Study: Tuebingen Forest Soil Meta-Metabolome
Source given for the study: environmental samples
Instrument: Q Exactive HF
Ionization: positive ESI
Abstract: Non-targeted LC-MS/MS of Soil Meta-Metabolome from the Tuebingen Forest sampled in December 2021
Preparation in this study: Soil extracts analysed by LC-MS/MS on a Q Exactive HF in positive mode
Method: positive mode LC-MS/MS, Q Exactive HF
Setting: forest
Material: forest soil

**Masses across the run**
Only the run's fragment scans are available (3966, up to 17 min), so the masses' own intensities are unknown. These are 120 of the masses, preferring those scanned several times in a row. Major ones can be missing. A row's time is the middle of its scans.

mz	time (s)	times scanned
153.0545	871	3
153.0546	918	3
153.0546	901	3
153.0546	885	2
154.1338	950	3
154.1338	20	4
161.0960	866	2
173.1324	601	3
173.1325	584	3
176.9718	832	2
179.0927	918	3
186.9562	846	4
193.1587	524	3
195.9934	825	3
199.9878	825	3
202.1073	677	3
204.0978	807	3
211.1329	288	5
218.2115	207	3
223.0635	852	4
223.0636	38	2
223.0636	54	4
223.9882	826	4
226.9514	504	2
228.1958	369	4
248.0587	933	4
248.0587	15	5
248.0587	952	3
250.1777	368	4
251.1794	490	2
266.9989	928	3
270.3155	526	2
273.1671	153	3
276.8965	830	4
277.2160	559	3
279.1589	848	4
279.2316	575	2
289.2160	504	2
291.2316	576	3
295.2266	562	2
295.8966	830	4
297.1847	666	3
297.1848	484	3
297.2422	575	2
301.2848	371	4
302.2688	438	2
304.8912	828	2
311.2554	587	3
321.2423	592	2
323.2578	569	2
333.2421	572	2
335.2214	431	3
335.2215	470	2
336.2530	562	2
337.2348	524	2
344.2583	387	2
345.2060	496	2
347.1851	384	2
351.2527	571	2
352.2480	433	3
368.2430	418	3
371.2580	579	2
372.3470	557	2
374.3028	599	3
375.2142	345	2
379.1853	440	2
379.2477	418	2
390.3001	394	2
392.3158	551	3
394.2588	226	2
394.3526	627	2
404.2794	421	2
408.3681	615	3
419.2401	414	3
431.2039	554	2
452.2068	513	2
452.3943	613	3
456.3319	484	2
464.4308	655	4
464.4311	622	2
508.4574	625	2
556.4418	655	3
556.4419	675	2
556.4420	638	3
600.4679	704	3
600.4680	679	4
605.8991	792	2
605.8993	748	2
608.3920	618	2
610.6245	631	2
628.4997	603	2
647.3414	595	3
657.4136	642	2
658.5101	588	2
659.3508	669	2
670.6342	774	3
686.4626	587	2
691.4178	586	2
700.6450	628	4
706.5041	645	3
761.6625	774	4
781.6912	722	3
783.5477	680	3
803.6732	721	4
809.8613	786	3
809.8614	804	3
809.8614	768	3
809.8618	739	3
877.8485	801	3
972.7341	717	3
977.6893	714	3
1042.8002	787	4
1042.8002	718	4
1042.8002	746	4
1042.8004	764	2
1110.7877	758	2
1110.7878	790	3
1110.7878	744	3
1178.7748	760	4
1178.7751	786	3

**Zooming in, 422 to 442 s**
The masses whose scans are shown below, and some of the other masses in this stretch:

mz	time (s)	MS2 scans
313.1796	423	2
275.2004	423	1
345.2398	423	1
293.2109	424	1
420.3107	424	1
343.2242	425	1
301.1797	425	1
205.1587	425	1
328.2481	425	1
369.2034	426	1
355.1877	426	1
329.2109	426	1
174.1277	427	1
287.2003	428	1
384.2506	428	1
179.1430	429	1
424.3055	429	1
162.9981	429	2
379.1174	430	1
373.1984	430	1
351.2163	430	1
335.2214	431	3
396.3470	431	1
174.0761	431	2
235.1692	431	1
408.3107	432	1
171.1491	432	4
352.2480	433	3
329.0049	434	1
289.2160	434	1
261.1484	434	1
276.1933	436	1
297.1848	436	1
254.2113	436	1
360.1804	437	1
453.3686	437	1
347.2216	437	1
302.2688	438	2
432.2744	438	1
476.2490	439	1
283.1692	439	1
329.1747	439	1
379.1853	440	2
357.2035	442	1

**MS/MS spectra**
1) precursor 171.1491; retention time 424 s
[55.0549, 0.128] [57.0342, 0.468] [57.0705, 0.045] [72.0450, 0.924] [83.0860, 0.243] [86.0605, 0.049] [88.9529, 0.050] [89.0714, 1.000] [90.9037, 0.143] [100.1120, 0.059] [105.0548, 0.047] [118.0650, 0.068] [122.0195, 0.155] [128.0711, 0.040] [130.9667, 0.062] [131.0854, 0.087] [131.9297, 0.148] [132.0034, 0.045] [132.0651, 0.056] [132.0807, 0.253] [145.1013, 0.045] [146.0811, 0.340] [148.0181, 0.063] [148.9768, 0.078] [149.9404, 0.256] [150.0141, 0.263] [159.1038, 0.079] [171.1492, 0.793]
Ion C9H19N2O+, likely [M+H]+ of C9H18N2O; structure open. Estimated probability 0.72.
Peak assignments:
171.1492 precursor
100.1120 C6H14N+ (C3H5NO lost)
89.0714 C3H9N2O+ (C6H10 lost)
86.0605 C4H8NO+ (C5H11N lost)
83.0860 C6H11+ (C3H8N2O lost)
72.0450 C3H6NO+ (C6H13N lost)
57.0705 C4H9+
57.0342 C3H5O+
55.0549 C4H7+

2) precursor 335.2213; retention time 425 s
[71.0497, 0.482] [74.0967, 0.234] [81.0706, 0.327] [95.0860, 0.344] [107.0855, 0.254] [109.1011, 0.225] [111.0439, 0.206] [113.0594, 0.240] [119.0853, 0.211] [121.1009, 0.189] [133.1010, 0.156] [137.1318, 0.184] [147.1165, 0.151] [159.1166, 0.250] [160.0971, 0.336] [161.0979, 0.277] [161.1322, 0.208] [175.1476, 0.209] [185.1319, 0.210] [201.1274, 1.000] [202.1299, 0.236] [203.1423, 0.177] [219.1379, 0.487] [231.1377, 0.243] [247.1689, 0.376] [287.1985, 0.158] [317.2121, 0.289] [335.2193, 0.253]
Ion C20H31O4+, likely [M+H]+ of C20H30O4; structure open. Estimated probability 0.83.
Peak assignments:
335.2193 precursor
317.2121 C20H29O3+ (H2O lost)
247.1689 C16H23O2+ (C4H8O2 lost)
231.1377 C15H19O2+
219.1379 C14H19O2+
201.1274 C14H17O+
185.1319 C14H17+
175.1476 C13H19+
161.1322 C12H17+
159.1166 C12H15+
147.1165 C11H15+
137.1318 C10H17+
133.1010 C10H13+
121.1009 C9H13+
119.0853 C9H11+
113.0594 C6H9O2+
111.0439 C6H7O2+
109.1011 C8H13+
107.0855 C8H11+
95.0860 C7H11+
81.0706 C6H9+
71.0497 C4H7O+

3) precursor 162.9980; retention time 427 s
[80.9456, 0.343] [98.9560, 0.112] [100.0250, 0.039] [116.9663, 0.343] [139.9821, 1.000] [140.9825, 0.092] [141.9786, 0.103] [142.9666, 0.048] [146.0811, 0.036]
Likely inorganic or metal-containing ion. Estimated probability 0.80.

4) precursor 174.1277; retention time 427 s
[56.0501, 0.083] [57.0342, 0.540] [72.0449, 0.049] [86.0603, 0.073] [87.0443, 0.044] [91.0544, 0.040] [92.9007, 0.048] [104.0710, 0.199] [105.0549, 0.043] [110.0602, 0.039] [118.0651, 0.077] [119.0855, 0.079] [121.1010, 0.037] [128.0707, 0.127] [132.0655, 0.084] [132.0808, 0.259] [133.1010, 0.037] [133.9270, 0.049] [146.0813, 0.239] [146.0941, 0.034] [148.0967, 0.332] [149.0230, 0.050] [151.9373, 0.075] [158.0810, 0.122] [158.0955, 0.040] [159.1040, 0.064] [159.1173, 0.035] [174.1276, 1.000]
Ion formula probably C12H16N+. Some main peaks are unassigned, so the spectrum may be mixed.

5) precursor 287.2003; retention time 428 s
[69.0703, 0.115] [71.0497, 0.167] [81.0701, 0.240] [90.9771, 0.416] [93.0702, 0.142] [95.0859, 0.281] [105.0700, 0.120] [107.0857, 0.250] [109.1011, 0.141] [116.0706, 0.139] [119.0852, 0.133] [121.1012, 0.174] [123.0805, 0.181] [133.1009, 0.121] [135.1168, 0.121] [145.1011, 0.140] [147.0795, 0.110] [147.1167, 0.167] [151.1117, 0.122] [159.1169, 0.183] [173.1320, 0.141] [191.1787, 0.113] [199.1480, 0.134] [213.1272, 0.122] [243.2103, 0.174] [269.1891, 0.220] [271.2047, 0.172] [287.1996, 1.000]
Ion formula C19H27O2+; adduct and structure open. Estimated probability 0.98.
Peak assignments:
287.1996 precursor
243.2103 C18H27+ (CO2 lost)
213.1272 C15H17O+ (C4H10O lost)
199.1480 C15H19+ (C4H8O2 lost)
173.1320 C13H17+
159.1169 C12H15+
151.1117 C10H15O+
147.1167 C11H15+
145.1011 C11H13+
135.1168 C10H15+
133.1009 C10H13+
123.0805 C8H11O+
121.1012 C9H13+
119.0852 C9H11+
109.1011 C8H13+
107.0857 C8H11+
105.0700 C8H9+
95.0859 C7H11+
93.0702 C7H9+
81.0701 C6H9+
71.0497 C4H7O+
69.0703 C5H9+

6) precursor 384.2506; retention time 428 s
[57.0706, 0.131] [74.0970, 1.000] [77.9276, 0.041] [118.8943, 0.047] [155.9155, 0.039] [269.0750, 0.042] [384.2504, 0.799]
By mass alone: 74.0970 C4H12N+. Ranked ion formulas (unconfirmed): C17H39NO6P+, score 0.12. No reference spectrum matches.

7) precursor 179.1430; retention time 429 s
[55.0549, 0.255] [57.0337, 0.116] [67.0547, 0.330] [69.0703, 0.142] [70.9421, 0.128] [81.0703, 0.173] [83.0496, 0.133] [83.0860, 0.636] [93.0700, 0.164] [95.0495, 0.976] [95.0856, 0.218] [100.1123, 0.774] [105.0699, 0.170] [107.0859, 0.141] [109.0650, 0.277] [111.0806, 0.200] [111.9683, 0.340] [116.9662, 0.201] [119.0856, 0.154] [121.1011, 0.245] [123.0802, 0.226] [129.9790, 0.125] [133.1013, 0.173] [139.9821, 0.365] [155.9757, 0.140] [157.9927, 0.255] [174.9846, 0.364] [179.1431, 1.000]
Ion formula C12H19O+; adduct and structure open. Estimated probability 1.00.
Peak assignments:
179.1431 precursor
133.1013 C10H13+ (C2H6O lost)
123.0802 C8H11O+ (C4H8 lost)
121.1011 C9H13+ (C3H6O lost)
119.0856 C9H11+ (C3H8O lost)
111.0806 C7H11O+ (C5H8 lost)
109.0650 C7H9O+ (C5H10 lost)
107.0859 C8H11+ (C4H8O lost)
105.0699 C8H9+ (C4H10O lost)
95.0856 C7H11+ (C5H8O lost)
95.0495 C6H7O+ (C6H12 lost)
93.0700 C7H9+ (C5H10O lost)
83.0860 C6H11+ (C6H8O lost)
83.0496 C5H7O+ (C7H12 lost)
81.0703 C6H9+ (C6H10O lost)
69.0703 C5H9+
67.0547 C5H7+
57.0337 C3H5O+
55.0549 C4H7+

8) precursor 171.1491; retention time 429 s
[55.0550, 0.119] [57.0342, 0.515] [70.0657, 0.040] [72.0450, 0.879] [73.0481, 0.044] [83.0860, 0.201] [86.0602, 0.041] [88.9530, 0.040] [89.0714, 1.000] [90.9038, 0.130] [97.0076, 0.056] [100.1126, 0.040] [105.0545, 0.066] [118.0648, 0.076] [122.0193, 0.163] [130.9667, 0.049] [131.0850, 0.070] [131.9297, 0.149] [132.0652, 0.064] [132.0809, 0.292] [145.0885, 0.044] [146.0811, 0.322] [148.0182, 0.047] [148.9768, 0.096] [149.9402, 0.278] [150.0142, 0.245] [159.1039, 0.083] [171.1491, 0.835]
Ion C9H19N2O+, likely [M+H]+ of C9H18N2O; structure open. Estimated probability 0.71.
Peak assignments:
171.1491 precursor
89.0714 C3H9N2O+ (C6H10 lost)
86.0602 C4H8NO+ (C5H11N lost)
83.0860 C6H11+ (C3H8N2O lost)
72.0450 C3H6NO+ (C6H13N lost)
57.0342 C3H5O+
55.0550 C4H7+

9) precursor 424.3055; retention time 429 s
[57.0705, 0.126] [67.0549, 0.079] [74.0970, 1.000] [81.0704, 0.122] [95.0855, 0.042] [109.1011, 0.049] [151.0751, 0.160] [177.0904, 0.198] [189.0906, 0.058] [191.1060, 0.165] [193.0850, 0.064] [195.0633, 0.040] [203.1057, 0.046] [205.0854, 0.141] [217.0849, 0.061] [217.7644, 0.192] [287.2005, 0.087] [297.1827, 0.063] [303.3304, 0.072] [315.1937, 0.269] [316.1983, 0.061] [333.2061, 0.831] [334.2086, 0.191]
Ion formula probably C24H42NO5+. Estimated probability 0.74.
Peak assignments:
205.0854 C12H13O3+
191.1060 C12H15O2+
189.0906 C12H13O2+
177.0904 C11H13O2+
151.0751 C9H11O2+
109.1011 C8H13+
95.0855 C7H11+
81.0704 C6H9+
74.0970 C4H12N+
67.0549 C5H7+
57.0705 C4H9+

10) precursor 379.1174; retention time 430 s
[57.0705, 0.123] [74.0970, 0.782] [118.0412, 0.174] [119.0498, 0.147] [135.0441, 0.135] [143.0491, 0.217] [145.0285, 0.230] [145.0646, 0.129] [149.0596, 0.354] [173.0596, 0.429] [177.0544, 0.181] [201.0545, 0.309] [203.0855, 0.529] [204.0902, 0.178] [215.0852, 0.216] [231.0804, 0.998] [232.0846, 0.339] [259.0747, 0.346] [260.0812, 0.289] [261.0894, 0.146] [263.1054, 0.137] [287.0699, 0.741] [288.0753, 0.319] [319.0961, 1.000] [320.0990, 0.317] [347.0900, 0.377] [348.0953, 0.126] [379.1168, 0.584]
Ion formula probably C22H19O6+. Estimated probability 0.82.
Peak assignments:
379.1168 precursor
319.0961 C20H15O4+ (C2H4O2 lost)
287.0699 C19H11O3+ (C3H8O3 lost)
231.0804 C17H11O+
215.0852 C17H11+
203.0855 C16H11+
201.0545 C12H9O3+
177.0544 C10H9O3+
173.0596 C11H9O2+
149.0596 C9H9O2+
145.0646 C10H9O+
145.0285 C9H5O2+
143.0491 C10H7O+
135.0441 C8H7O2+
119.0498 C8H7O+
118.0412 C8H6O+•
57.0705 C4H9+

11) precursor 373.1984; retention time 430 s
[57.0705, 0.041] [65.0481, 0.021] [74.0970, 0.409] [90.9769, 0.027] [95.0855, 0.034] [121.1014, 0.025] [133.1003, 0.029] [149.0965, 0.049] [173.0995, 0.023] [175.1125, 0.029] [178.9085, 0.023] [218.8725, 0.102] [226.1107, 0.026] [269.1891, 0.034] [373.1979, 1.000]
Ion formula C20H30NaO5+; adduct and structure open. A better scan would help confirm this.

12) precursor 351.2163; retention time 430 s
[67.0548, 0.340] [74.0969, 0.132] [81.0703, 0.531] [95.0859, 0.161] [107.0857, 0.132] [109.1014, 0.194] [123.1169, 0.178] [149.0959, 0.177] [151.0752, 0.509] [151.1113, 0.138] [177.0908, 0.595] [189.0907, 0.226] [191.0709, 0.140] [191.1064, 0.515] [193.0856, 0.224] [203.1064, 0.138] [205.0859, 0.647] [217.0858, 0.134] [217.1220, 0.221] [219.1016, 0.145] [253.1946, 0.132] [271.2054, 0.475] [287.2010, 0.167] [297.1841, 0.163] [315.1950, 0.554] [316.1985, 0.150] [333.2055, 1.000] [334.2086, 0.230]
Ion C20H31O5+, likely [M+H]+ of C20H30O5; structure open. Estimated probability 0.96.
Peak assignments:
287.2010 C19H27O2+ (CH2O2 + H2O lost)
271.2054 C19H27O+ (CH4O4 lost)
253.1946 C19H25+
219.1016 C13H15O3+
217.1220 C14H17O2+
205.0859 C12H13O3+
203.1064 C13H15O2+
193.0856 C11H13O3+
191.1064 C12H15O2+
191.0709 C11H11O3+
189.0907 C12H13O2+
177.0908 C11H13O2+
151.1113 C10H15O+
151.0752 C9H11O2+
149.0959 C10H13O+
123.1169 C9H15+
109.1014 C8H13+
107.0857 C8H11+
95.0859 C7H11+
81.0703 C6H9+
67.0548 C5H7+
Structure candidates for C20H30O5 [M+H]+, most likely first:
COc1cc2c(c(OC)c1)C(=O)OC(C)CCCC(O)CCCCC2, p=0.14
COc1cc2c(c(OC)c1)C(=O)OC(CCCCCCCC(C)O)C2 (in silico), p=0.07
Cc1c(O)c(C)c2c(c1O)C(=O)OC(CCCCCCCC(C)O)C2 (in silico), p=0.03
not listed, p=0.76

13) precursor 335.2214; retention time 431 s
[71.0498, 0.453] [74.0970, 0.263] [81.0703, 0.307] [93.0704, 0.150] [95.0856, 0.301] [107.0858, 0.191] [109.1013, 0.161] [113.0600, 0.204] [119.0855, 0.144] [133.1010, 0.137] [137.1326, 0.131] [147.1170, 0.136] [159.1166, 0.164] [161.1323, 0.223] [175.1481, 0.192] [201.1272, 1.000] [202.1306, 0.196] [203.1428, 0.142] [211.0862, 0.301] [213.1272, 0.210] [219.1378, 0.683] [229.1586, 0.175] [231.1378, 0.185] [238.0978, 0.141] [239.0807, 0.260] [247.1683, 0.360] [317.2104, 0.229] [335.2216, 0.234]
Ion C20H31O4+, likely [M+H]+ of C20H30O4; structure open. Estimated probability 0.83.
Peak assignments:
335.2216 precursor
231.1378 C15H19O2+
229.1586 C16H21O+
219.1378 C14H19O2+
203.1428 C14H19O+
201.1272 C14H17O+
175.1481 C13H19+
161.1323 C12H17+
159.1166 C12H15+
147.1170 C11H15+
137.1326 C10H17+
133.1010 C10H13+
119.0855 C9H11+
113.0600 C6H9O2+
109.1013 C8H13+
107.0858 C8H11+
95.0856 C7H11+
93.0704 C7H9+
81.0703 C6H9+
71.0498 C4H7O+

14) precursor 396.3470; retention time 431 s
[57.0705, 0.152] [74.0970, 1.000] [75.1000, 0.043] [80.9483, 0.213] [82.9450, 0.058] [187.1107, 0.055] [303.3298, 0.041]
By mass alone: 74.0970 C4H12N+. Ranked ion formulas (unconfirmed): C24H46NO3+, score 0.42. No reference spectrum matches.

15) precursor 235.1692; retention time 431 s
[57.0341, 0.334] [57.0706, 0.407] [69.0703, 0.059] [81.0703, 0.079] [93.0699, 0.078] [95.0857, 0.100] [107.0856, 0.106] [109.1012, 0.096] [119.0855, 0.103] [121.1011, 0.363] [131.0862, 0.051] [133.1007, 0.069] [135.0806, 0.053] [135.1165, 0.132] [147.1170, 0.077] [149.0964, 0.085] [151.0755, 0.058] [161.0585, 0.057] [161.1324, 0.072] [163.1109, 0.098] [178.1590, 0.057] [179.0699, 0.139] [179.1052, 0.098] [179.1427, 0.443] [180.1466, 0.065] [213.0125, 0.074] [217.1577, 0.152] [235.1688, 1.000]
Ion C15H23O2+, likely [M+H]+ of C15H22O2; structure open. Estimated probability 0.87.
Peak assignments:
235.1688 precursor
179.1427 C12H19O+ (C3H4O lost)
161.1324 C12H17+ (C3H6O2 lost)
151.0755 C9H11O2+ (C6H12 lost)
149.0964 C10H13O+ (C5H10O lost)
147.1170 C11H15+ (C4H8O2 lost)
135.1165 C10H15+
135.0806 C9H11O+
133.1007 C10H13+
131.0862 C10H11+
121.1011 C9H13+
119.0855 C9H11+
109.1012 C8H13+
107.0856 C8H11+
95.0857 C7H11+
93.0699 C7H9+
81.0703 C6H9+
69.0703 C5H9+
57.0706 C4H9+
57.0341 C3H5O+

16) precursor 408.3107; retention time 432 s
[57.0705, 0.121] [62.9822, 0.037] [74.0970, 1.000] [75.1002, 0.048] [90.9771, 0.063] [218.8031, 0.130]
Ion formula C24H42NO4+; adduct and structure open. A better scan would help confirm this. Estimated probability 0.98.
Peak assignments:
57.0705 C4H9+

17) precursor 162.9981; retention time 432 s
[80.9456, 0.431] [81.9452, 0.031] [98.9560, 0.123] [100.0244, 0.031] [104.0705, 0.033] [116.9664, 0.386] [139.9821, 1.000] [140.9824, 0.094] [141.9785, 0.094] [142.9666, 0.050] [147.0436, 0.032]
Likely inorganic or metal-containing ion. Estimated probability 0.80.

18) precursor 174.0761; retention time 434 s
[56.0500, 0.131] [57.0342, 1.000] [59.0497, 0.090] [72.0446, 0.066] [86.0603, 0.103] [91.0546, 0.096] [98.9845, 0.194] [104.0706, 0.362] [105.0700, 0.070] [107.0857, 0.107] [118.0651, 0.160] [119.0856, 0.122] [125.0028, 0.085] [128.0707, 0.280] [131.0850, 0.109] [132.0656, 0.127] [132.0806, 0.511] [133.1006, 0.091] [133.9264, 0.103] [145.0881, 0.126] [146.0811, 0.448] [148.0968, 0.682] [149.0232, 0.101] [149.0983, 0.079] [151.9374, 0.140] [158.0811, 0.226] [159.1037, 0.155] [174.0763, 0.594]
Ion formula C7H12NO4+; adduct and structure open.

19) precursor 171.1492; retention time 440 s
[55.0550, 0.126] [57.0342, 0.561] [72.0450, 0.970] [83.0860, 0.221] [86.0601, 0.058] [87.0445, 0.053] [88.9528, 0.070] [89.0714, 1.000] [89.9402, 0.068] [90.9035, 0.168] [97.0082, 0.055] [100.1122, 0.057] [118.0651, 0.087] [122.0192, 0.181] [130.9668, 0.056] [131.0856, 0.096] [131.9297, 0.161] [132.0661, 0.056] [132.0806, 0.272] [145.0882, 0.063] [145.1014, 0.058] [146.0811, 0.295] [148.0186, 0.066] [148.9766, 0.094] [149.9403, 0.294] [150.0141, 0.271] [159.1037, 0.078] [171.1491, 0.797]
Ion C9H19N2O+, likely [M+H]+ of C9H18N2O; structure open. Estimated probability 0.71.
Peak assignments:
171.1491 precursor
100.1122 C6H14N+ (C3H5NO lost)
89.0714 C3H9N2O+ (C6H10 lost)
86.0601 C4H8NO+ (C5H11N lost)
83.0860 C6H11+ (C3H8N2O lost)
72.0450 C3H6NO+ (C6H13N lost)
57.0342 C3H5O+
55.0550 C4H7+

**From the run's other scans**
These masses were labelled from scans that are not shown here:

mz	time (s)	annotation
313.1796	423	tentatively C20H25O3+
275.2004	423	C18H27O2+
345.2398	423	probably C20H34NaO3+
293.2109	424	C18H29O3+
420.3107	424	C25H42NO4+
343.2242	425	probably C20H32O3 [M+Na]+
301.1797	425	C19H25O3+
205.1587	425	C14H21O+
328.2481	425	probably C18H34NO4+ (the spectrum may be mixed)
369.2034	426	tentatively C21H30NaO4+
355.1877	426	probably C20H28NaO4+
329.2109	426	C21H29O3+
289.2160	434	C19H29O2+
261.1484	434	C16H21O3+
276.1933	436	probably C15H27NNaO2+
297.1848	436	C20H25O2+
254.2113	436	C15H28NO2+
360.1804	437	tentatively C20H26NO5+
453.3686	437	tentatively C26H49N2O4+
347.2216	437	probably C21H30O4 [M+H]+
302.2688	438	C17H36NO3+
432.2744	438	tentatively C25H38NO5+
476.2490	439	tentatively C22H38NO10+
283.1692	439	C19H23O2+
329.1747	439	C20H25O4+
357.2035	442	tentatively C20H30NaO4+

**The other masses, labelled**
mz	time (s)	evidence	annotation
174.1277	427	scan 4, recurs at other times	tentatively C12H16N+ (the spectrum may be mixed) (perhaps background, or a peak's tail)
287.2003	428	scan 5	C19H27O2+
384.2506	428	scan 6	not assigned
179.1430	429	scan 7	C12H19O+
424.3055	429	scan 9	tentatively C24H42NO5+
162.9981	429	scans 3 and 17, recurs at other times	probably an inorganic or metal-containing ion (perhaps background, or a peak's tail)
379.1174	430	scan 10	tentatively C22H19O6+
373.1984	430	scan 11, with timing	probably [M+Na]+ of the molecule that gives 351.2163 (C20H30O5)
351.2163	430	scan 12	probably C20H30O5 [M+H]+
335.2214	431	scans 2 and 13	probably C20H30O4 [M+H]+
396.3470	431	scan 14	not assigned
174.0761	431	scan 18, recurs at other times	probably C7H12NO4+ (perhaps background, or a peak's tail)
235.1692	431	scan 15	probably C15H22O2 [M+H]+
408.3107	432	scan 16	probably C24H42NO4+
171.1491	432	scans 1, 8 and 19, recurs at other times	probably C9H18N2O [M+H]+ (perhaps background, or a peak's tail)
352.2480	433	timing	probably [M+NH4]+ of the molecule that gives 335.2214 (C20H30O4)
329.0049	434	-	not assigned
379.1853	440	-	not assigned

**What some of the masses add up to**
- At 430 s, 2 masses probably come from one molecule, C20H30O5: 351.2163 [M+H]+ and 373.1984 [M+Na]+.
- At 431 s, 2 masses probably come from one molecule, C20H30O4: 335.2214 [M+H]+ and 352.2480 [M+NH4]+.